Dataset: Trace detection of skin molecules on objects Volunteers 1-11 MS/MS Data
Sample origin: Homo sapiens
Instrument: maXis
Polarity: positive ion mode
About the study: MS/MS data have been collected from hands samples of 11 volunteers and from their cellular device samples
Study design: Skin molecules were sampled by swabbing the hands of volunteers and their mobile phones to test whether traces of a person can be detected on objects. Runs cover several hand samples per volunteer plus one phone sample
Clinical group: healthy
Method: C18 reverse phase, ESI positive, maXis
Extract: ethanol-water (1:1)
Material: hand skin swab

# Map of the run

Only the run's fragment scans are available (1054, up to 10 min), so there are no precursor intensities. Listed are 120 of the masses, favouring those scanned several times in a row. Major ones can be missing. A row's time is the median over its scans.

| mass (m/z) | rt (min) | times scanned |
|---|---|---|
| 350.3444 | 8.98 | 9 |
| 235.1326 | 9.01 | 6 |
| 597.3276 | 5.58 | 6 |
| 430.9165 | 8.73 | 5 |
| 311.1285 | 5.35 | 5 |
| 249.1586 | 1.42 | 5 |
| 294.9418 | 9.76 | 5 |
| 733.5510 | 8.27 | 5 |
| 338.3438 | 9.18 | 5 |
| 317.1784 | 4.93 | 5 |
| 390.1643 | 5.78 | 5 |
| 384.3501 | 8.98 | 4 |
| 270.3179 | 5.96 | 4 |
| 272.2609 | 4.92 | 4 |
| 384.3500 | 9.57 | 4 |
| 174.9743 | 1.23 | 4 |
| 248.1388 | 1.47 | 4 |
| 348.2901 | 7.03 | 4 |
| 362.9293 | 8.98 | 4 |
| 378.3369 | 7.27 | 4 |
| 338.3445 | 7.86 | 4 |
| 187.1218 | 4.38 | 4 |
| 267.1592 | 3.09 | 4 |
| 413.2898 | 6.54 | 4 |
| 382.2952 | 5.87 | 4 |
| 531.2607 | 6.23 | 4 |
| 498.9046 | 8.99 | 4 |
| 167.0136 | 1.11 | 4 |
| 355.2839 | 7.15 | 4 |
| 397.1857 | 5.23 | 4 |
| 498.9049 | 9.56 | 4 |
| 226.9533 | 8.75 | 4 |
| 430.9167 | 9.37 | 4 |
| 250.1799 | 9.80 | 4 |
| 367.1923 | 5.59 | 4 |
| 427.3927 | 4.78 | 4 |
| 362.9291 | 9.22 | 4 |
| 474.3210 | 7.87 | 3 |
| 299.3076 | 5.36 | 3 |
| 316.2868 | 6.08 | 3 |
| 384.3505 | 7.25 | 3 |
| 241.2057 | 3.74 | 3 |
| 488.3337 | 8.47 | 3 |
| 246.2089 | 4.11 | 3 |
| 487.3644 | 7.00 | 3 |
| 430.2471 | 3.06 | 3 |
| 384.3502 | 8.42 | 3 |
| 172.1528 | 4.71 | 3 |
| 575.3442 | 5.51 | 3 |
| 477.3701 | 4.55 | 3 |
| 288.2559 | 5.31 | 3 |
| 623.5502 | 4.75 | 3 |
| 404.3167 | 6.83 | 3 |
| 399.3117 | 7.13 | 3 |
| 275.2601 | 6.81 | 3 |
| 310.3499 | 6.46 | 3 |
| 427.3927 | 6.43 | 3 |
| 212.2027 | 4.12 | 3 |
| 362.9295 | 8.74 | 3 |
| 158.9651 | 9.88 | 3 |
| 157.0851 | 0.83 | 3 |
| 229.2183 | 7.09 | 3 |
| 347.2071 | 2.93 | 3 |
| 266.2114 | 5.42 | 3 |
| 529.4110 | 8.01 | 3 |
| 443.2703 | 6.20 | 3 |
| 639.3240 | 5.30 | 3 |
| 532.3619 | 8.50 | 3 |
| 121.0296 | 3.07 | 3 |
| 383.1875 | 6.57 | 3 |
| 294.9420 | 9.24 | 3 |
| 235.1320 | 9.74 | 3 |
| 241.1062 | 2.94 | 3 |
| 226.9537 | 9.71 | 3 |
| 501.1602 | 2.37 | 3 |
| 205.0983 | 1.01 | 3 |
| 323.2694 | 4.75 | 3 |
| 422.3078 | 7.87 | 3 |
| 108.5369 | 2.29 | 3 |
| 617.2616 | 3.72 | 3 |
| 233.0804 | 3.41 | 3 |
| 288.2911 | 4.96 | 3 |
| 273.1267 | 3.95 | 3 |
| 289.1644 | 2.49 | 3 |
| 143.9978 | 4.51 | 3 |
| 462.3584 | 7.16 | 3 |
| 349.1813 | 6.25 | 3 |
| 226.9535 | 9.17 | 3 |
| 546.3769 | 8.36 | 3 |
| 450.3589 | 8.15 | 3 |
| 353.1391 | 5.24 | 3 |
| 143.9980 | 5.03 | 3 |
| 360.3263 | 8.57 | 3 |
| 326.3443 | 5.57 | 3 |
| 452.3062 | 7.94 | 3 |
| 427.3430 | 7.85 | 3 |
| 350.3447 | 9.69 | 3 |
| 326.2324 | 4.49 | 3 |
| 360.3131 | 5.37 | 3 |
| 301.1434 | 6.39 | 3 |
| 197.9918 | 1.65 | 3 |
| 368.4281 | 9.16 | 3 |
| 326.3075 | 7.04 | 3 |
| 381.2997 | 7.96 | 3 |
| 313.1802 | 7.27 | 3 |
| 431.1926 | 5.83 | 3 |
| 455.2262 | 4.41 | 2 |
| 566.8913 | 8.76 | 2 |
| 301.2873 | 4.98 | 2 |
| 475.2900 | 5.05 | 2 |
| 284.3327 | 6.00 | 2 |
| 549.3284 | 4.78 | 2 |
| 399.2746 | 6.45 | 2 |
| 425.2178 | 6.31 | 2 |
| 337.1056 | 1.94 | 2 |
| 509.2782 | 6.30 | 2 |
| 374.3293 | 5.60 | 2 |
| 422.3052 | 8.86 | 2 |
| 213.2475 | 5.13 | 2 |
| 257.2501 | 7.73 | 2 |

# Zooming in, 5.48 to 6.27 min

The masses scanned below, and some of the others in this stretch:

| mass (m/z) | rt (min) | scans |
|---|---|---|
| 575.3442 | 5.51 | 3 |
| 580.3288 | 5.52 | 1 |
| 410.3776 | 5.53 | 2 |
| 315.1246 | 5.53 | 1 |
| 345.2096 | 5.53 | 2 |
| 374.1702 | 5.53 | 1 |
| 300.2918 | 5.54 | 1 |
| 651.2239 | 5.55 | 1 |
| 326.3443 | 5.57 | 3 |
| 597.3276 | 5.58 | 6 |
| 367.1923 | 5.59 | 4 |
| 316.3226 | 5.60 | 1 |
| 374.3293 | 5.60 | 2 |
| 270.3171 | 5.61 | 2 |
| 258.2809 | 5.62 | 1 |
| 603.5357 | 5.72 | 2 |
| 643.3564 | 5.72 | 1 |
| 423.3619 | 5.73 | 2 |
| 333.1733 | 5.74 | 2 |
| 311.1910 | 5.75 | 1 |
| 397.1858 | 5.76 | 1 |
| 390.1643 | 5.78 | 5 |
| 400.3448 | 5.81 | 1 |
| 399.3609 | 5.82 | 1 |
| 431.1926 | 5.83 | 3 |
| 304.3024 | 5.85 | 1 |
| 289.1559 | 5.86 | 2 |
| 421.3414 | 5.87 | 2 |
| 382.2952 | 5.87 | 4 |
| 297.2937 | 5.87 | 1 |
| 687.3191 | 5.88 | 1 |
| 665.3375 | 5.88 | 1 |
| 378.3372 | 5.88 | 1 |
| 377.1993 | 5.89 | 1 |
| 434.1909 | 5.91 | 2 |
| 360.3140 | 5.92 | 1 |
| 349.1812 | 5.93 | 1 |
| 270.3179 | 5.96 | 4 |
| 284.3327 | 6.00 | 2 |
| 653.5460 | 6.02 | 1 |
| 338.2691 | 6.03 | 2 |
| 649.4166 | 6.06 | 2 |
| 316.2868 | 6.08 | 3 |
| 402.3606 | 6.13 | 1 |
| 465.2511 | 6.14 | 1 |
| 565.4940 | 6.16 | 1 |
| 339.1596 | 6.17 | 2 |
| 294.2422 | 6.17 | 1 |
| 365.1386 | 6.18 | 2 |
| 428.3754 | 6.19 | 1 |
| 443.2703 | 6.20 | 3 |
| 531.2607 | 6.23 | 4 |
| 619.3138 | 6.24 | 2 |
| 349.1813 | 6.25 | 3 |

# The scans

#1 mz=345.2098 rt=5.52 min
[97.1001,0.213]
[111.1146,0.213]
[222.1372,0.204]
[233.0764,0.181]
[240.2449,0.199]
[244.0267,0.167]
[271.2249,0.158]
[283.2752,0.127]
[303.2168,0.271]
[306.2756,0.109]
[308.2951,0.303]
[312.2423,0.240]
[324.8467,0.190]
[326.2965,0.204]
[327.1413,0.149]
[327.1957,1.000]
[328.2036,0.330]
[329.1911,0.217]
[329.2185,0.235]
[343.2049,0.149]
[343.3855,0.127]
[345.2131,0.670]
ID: Precursor loses H2O to 327.1957.

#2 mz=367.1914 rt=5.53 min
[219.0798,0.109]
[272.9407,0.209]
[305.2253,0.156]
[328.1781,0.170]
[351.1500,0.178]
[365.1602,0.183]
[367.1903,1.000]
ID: Ion formula probably C21H28NaO4+. This ion alone may not settle the call.

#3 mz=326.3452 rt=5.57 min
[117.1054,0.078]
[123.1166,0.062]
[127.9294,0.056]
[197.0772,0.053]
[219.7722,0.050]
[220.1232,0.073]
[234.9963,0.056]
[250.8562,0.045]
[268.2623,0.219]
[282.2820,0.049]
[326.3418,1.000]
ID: Ion formula probably C21H44NO+.

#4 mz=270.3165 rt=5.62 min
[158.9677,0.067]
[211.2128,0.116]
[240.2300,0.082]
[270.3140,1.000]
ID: Ion formula probably C18H40N+. A better scan would help confirm this.

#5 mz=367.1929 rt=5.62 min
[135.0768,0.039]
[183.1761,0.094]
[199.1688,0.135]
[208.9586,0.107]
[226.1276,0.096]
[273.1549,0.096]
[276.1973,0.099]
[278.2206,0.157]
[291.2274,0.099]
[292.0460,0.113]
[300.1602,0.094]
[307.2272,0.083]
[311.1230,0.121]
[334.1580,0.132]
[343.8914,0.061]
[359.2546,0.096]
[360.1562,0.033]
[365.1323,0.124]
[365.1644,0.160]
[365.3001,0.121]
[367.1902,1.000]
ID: Ion formula probably C21H28NaO4+. This ion alone may not settle the call.

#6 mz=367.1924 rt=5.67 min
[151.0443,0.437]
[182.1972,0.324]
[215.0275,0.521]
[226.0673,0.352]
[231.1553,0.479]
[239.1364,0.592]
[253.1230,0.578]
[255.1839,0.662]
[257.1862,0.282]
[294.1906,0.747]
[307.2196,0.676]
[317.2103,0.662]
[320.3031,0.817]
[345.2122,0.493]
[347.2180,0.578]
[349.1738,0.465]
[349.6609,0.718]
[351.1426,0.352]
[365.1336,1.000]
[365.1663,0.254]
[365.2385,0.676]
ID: Ion formula probably C21H28NaO4+. This ion alone may not settle the call. Some main peaks are unassigned, so the spectrum may be mixed.

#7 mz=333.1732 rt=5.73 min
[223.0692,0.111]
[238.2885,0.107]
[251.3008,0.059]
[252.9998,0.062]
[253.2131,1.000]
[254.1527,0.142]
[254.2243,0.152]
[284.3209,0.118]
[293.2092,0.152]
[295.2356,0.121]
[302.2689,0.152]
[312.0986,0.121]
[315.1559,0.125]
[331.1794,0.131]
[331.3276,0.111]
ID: Ion formula probably C14H30NaO5S+. A better scan would help confirm this. Some main peaks are unassigned, so the spectrum may be mixed.

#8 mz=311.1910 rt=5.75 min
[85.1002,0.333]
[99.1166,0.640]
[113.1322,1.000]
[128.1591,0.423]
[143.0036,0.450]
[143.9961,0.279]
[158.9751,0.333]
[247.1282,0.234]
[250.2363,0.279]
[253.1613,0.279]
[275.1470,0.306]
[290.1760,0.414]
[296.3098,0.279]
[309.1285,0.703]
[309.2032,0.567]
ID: Ion formula probably C14H31O5S+. This ion alone may not settle the call. Some main peaks are unassigned, so the spectrum may be mixed.

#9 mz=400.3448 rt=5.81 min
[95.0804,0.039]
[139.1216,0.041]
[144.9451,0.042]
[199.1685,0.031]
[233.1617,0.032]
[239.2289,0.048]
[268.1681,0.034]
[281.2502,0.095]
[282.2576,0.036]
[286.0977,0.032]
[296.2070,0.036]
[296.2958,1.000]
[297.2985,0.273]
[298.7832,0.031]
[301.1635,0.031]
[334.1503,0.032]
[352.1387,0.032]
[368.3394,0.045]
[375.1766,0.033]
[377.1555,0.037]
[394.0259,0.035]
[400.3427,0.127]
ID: Composition C23H46NO4+; not identified further. A better scan would help confirm this.
Peak formulas, by exact mass:
- 296.2958 = C19H38NO+
- 400.3427 = precursor

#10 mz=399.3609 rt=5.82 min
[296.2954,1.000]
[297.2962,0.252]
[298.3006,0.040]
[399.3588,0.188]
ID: [M+H]+ of C23H46N2O3; probably pendecamaine, CCCCCCCCCCCCCCCC(=O)NCCC[N+](C)(C)CC(=O)[O-] or a near isomer. A better scan would help confirm this.
Peak formulas, by exact mass:
- 296.2954 = C19H38NO+
- 399.3588 = precursor

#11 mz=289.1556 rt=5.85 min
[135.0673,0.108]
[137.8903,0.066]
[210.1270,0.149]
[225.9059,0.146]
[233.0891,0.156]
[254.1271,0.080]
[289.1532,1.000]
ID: Ion formula probably C16H21N2O3+. Possibly formed in the source.

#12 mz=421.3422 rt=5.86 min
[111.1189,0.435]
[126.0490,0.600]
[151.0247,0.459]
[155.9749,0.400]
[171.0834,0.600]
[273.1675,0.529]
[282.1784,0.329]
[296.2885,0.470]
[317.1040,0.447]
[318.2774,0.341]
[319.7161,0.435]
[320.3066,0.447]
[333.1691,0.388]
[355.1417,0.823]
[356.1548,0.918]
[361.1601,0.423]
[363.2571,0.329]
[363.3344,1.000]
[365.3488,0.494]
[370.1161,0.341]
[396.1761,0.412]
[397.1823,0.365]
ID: Appears at about the same time as scan 10, and the two masses fit one molecule, C23H46N2O3, as [M+H]+ there and [M+Na]+ here. So this ion is probably C23H46N2NaO3+.

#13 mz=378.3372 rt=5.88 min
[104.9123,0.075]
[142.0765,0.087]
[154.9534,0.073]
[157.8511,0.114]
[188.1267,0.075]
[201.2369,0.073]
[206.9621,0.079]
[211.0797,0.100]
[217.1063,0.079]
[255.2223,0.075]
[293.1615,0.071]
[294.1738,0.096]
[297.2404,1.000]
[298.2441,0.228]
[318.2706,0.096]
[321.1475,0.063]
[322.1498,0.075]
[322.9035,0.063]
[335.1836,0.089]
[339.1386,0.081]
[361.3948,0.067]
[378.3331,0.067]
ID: Ion formula probably C22H45NNaO2+. This ion alone may not settle the call.

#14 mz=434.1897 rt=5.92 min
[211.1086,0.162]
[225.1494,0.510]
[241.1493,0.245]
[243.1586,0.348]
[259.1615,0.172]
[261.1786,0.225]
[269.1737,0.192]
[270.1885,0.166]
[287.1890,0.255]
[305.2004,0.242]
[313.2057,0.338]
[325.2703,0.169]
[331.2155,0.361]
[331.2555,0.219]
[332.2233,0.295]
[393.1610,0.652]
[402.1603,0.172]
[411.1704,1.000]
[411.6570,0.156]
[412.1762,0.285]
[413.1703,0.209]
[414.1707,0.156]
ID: Precursor loses CH4O to 402.1603.

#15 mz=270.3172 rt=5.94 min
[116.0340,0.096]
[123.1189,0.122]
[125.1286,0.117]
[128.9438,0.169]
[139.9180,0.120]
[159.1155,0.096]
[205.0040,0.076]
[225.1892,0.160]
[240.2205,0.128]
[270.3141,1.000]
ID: Ion formula probably C18H40N+.

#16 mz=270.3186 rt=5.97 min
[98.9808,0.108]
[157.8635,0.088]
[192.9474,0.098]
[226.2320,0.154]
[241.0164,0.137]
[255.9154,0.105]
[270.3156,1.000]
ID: Ion formula probably C18H40N+.

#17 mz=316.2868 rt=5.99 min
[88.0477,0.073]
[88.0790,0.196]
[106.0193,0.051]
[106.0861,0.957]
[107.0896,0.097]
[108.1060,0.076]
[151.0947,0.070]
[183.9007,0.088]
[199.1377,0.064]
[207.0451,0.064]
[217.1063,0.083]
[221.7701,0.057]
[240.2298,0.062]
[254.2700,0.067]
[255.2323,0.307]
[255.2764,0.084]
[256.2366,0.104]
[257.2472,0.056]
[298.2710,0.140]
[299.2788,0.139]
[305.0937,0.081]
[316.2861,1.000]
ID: [M+H]+ of C18H37NO3; probably N,N-bis(2-hydroxyethyl)tetradecanamide, CCCCCCCCCCCCCC(=O)N(CCO)CCO or a near isomer. Likely class: Fatty Acyls.
Peak formulas, by exact mass:
- 106.0861 = C4H12NO2+
- 255.2323 = C16H31O2+
- 257.2472 = C16H33O2+
- 316.2861 = precursor

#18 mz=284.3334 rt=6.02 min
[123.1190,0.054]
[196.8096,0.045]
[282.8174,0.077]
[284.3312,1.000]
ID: Ion formula probably C19H42N+.

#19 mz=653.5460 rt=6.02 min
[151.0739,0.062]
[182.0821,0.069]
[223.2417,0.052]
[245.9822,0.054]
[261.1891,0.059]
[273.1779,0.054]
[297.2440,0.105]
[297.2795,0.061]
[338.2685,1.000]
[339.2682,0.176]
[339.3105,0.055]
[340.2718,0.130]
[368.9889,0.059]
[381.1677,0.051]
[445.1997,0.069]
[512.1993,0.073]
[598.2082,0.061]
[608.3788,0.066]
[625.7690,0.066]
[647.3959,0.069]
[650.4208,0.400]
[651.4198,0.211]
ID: Elutes with scan 17, and the two masses fit one molecule, C18H37NO3, as [M+H]+ there and [2M+Na]+ here. [2M+Na]+ of C18H37NO3; a weak lead is N,N-bis(2-hydroxyethyl)tetradecanamide, CCCCCCCCCCCCCC(=O)N(CCO)CCO or something close to it. This ion alone may not settle the call.
Peak formulas, by exact mass:
- 151.0739 = C7H12NaO2+
- 182.0821 = C9H12NO3+
- 223.2417 = C16H31+
- 273.1779 = C11H26N2NaO4+
- 297.2440 = C18H33O3+
- 297.2795 = C19H37O2+
- 339.2682 = C24H35O+

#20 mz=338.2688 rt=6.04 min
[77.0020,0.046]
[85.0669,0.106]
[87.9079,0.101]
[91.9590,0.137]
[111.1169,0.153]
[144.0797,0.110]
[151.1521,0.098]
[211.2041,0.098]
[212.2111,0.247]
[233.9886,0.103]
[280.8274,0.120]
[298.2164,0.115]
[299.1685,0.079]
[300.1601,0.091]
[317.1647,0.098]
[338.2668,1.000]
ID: Comes out with scan 17, and together they fit one molecule, C18H37NO3, as [M+H]+ there and [M+Na]+ here. That would make the ion C18H37NNaO3+.

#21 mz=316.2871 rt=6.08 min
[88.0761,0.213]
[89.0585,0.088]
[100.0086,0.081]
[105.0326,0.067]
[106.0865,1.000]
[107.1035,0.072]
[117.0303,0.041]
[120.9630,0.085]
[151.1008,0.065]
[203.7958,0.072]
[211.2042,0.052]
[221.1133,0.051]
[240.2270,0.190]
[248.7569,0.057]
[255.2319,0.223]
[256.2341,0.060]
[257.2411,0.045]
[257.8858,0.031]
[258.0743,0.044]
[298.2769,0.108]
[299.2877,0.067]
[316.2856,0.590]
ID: [M+H]+ of C18H37NO3; a weak lead is N,N-bis(2-hydroxyethyl)tetradecanamide, CCCCCCCCCCCCCC(=O)N(CCO)CCO or something close to it. A better scan would help confirm this.
Peak formulas, by exact mass:
- 88.0761 = C4H10NO+
- 106.0865 = C4H12NO2+
- 211.2042 = C14H27O+
- 255.2319 = C16H31O2+
- 316.2856 = precursor

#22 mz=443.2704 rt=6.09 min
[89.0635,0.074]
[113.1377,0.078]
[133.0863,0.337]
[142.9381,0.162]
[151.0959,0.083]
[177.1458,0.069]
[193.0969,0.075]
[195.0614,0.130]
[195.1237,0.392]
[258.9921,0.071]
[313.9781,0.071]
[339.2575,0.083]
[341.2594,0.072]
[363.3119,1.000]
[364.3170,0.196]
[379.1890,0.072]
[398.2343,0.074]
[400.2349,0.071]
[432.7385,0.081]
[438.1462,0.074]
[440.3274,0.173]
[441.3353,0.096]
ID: Ion formula probably C20H43O8S+.
Peak formulas, by exact mass:
- 133.0863 = C6H13O3+
- 151.0959 = C6H15O4+
- 195.1237 = C8H19O5+
- 363.3119 = C20H43O5+
Ranked candidates for C20H42O8S [M+H]+:
- CCCCCCCCCCCCOCCOCCOCCOCCOS(=O)(=O)O: 0.38
- not listed: 0.62

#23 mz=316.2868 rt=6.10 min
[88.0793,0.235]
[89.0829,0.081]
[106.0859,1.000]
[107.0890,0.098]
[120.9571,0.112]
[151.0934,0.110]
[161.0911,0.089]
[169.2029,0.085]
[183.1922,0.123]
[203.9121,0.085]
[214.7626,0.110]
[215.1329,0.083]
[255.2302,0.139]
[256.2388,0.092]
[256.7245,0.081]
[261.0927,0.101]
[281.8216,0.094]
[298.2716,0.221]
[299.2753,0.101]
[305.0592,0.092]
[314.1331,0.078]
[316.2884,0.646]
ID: Formula candidates: C18H38NO3+, score 0.11.

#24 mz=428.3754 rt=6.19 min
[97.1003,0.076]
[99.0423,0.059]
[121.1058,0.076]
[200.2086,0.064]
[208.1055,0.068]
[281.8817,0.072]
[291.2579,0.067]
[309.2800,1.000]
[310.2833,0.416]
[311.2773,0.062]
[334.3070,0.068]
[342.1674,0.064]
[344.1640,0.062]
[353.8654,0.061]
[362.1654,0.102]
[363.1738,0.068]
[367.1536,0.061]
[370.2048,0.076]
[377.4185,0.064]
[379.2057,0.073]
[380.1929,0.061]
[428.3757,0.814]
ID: Ion formula probably C25H50NO4+.
Peak formulas, by exact mass:
- 97.1003 = C7H13+
- 309.2800 = C20H37O2+
- 428.3757 = precursor

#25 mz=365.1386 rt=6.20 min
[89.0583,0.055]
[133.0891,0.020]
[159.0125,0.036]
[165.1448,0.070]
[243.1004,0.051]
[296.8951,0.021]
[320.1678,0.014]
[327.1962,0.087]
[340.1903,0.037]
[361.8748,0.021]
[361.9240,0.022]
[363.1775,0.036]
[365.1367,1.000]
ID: Composition C20H22NaO5+; not identified further. This ion alone may not settle the call.

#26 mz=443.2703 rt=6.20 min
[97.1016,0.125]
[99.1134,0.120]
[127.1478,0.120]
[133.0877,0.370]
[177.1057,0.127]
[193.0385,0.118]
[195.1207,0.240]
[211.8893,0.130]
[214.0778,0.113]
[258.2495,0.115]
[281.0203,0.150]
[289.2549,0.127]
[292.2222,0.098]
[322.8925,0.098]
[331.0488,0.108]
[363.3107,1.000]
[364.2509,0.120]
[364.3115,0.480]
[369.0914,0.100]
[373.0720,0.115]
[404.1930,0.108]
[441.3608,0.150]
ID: Precursor loses SO3 to 363.3107.

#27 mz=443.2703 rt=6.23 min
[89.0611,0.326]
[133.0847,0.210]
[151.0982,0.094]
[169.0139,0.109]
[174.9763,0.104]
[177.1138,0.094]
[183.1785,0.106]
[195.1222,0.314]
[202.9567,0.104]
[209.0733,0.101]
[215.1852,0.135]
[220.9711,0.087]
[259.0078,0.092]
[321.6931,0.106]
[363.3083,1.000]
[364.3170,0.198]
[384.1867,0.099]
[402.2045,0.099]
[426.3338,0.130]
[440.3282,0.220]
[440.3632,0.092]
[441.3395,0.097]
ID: [M+H]+ of C20H42O8S; a weak lead is CCCCCCCCCCCCOCCOCCOCCOCCOS(=O)(=O)O or something close to it.

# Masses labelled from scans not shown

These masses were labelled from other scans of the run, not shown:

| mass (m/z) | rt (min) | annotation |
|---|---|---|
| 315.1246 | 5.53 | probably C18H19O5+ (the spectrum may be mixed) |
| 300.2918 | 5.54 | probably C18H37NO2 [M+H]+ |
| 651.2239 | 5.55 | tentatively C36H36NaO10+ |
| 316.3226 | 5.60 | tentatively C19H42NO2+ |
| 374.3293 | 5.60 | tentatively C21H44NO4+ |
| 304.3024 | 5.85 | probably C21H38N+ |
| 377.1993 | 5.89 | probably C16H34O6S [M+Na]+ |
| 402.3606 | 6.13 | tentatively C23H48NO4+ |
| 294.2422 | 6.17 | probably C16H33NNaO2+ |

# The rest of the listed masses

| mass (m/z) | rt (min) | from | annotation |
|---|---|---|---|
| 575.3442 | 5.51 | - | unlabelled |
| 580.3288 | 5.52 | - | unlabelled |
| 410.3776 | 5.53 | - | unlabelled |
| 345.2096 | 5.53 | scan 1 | unlabelled |
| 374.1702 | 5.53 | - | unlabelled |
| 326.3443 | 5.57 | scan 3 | tentatively C21H44NO+ |
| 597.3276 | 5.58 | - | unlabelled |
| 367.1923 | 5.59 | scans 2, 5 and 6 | tentatively C21H28NaO4+ |
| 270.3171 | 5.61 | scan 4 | tentatively C18H40N+ |
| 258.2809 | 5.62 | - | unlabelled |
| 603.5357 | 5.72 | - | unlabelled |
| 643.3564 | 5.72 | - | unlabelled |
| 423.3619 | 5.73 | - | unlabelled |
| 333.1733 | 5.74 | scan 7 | tentatively C14H30NaO5S+ (the spectrum may be mixed) |
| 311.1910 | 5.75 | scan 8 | tentatively C14H31O5S+ (the spectrum may be mixed) |
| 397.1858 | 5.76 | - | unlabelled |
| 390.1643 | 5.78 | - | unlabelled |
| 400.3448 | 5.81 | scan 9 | probably C23H46NO4+ |
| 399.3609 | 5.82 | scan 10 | likely pendecamaine or an isomer, C23H46N2O3 [M+H]+, usually a lab contaminant |
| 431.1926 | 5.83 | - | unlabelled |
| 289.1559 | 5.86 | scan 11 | tentatively C16H21N2O3+ |
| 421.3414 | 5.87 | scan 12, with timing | probably [M+Na]+ of the molecule that gives 399.3609 (likely pendecamaine or an isomer), usually a lab contaminant |
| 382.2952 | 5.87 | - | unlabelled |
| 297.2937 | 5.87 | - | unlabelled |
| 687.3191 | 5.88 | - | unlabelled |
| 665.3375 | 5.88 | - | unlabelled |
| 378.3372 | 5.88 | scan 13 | tentatively C22H45NNaO2+ |
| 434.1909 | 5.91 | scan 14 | unlabelled |
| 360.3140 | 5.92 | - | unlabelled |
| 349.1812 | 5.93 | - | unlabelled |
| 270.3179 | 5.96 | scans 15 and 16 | tentatively C18H40N+ |
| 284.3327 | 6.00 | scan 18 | tentatively C19H42N+ |
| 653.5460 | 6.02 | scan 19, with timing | probably [2M+Na]+ of the molecule that gives 316.2868 (likely N,N-bis(2-hydroxyethyl)tetradecanamide or an isomer), usually a lab contaminant |
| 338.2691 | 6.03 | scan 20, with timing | probably [M+Na]+ of the molecule that gives 316.2868 (likely N,N-bis(2-hydroxyethyl)tetradecanamide or an isomer), usually a lab contaminant |
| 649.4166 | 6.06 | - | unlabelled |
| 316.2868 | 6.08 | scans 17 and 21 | likely N,N-bis(2-hydroxyethyl)tetradecanamide or an isomer, C18H37NO3 [M+H]+, usually a lab contaminant |
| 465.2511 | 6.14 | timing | probably [M+Na]+ of the molecule that gives 443.2703 (tentatively CCCCCCCCCCCCOCCOCCOCCOCCOS(=O)(=O)O or an isomer), usually a lab contaminant |
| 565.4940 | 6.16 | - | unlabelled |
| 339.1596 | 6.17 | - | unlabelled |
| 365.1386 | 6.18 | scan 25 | probably C20H22NaO5+ |
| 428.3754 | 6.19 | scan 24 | tentatively C25H50NO4+ |
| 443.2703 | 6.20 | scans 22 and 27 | tentatively CCCCCCCCCCCCOCCOCCOCCOCCOS(=O)(=O)O or an isomer, C20H42O8S [M+H]+, usually a lab contaminant |
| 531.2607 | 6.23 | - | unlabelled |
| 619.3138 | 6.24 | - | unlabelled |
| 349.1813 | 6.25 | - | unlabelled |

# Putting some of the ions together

- At 5.82 min, 2 masses probably come from one molecule, likely pendecamaine or an isomer (C23H46N2O3), usually a lab contaminant: 399.3609 [M+H]+ and 421.3414 [M+Na]+.
- At 6.08 min, 3 masses probably come from one molecule, likely N,N-bis(2-hydroxyethyl)tetradecanamide or an isomer (C18H37NO3), usually a lab contaminant: 316.2868 [M+H]+, 338.2691 [M+Na]+ and 653.5460 [2M+Na]+.
- At 6.20 min, 2 masses probably come from one molecule, tentatively CCCCCCCCCCCCOCCOCCOCCOCCOS(=O)(=O)O or an isomer (C20H42O8S), usually a lab contaminant: 443.2703 [M+H]+ and 465.2511 [M+Na]+.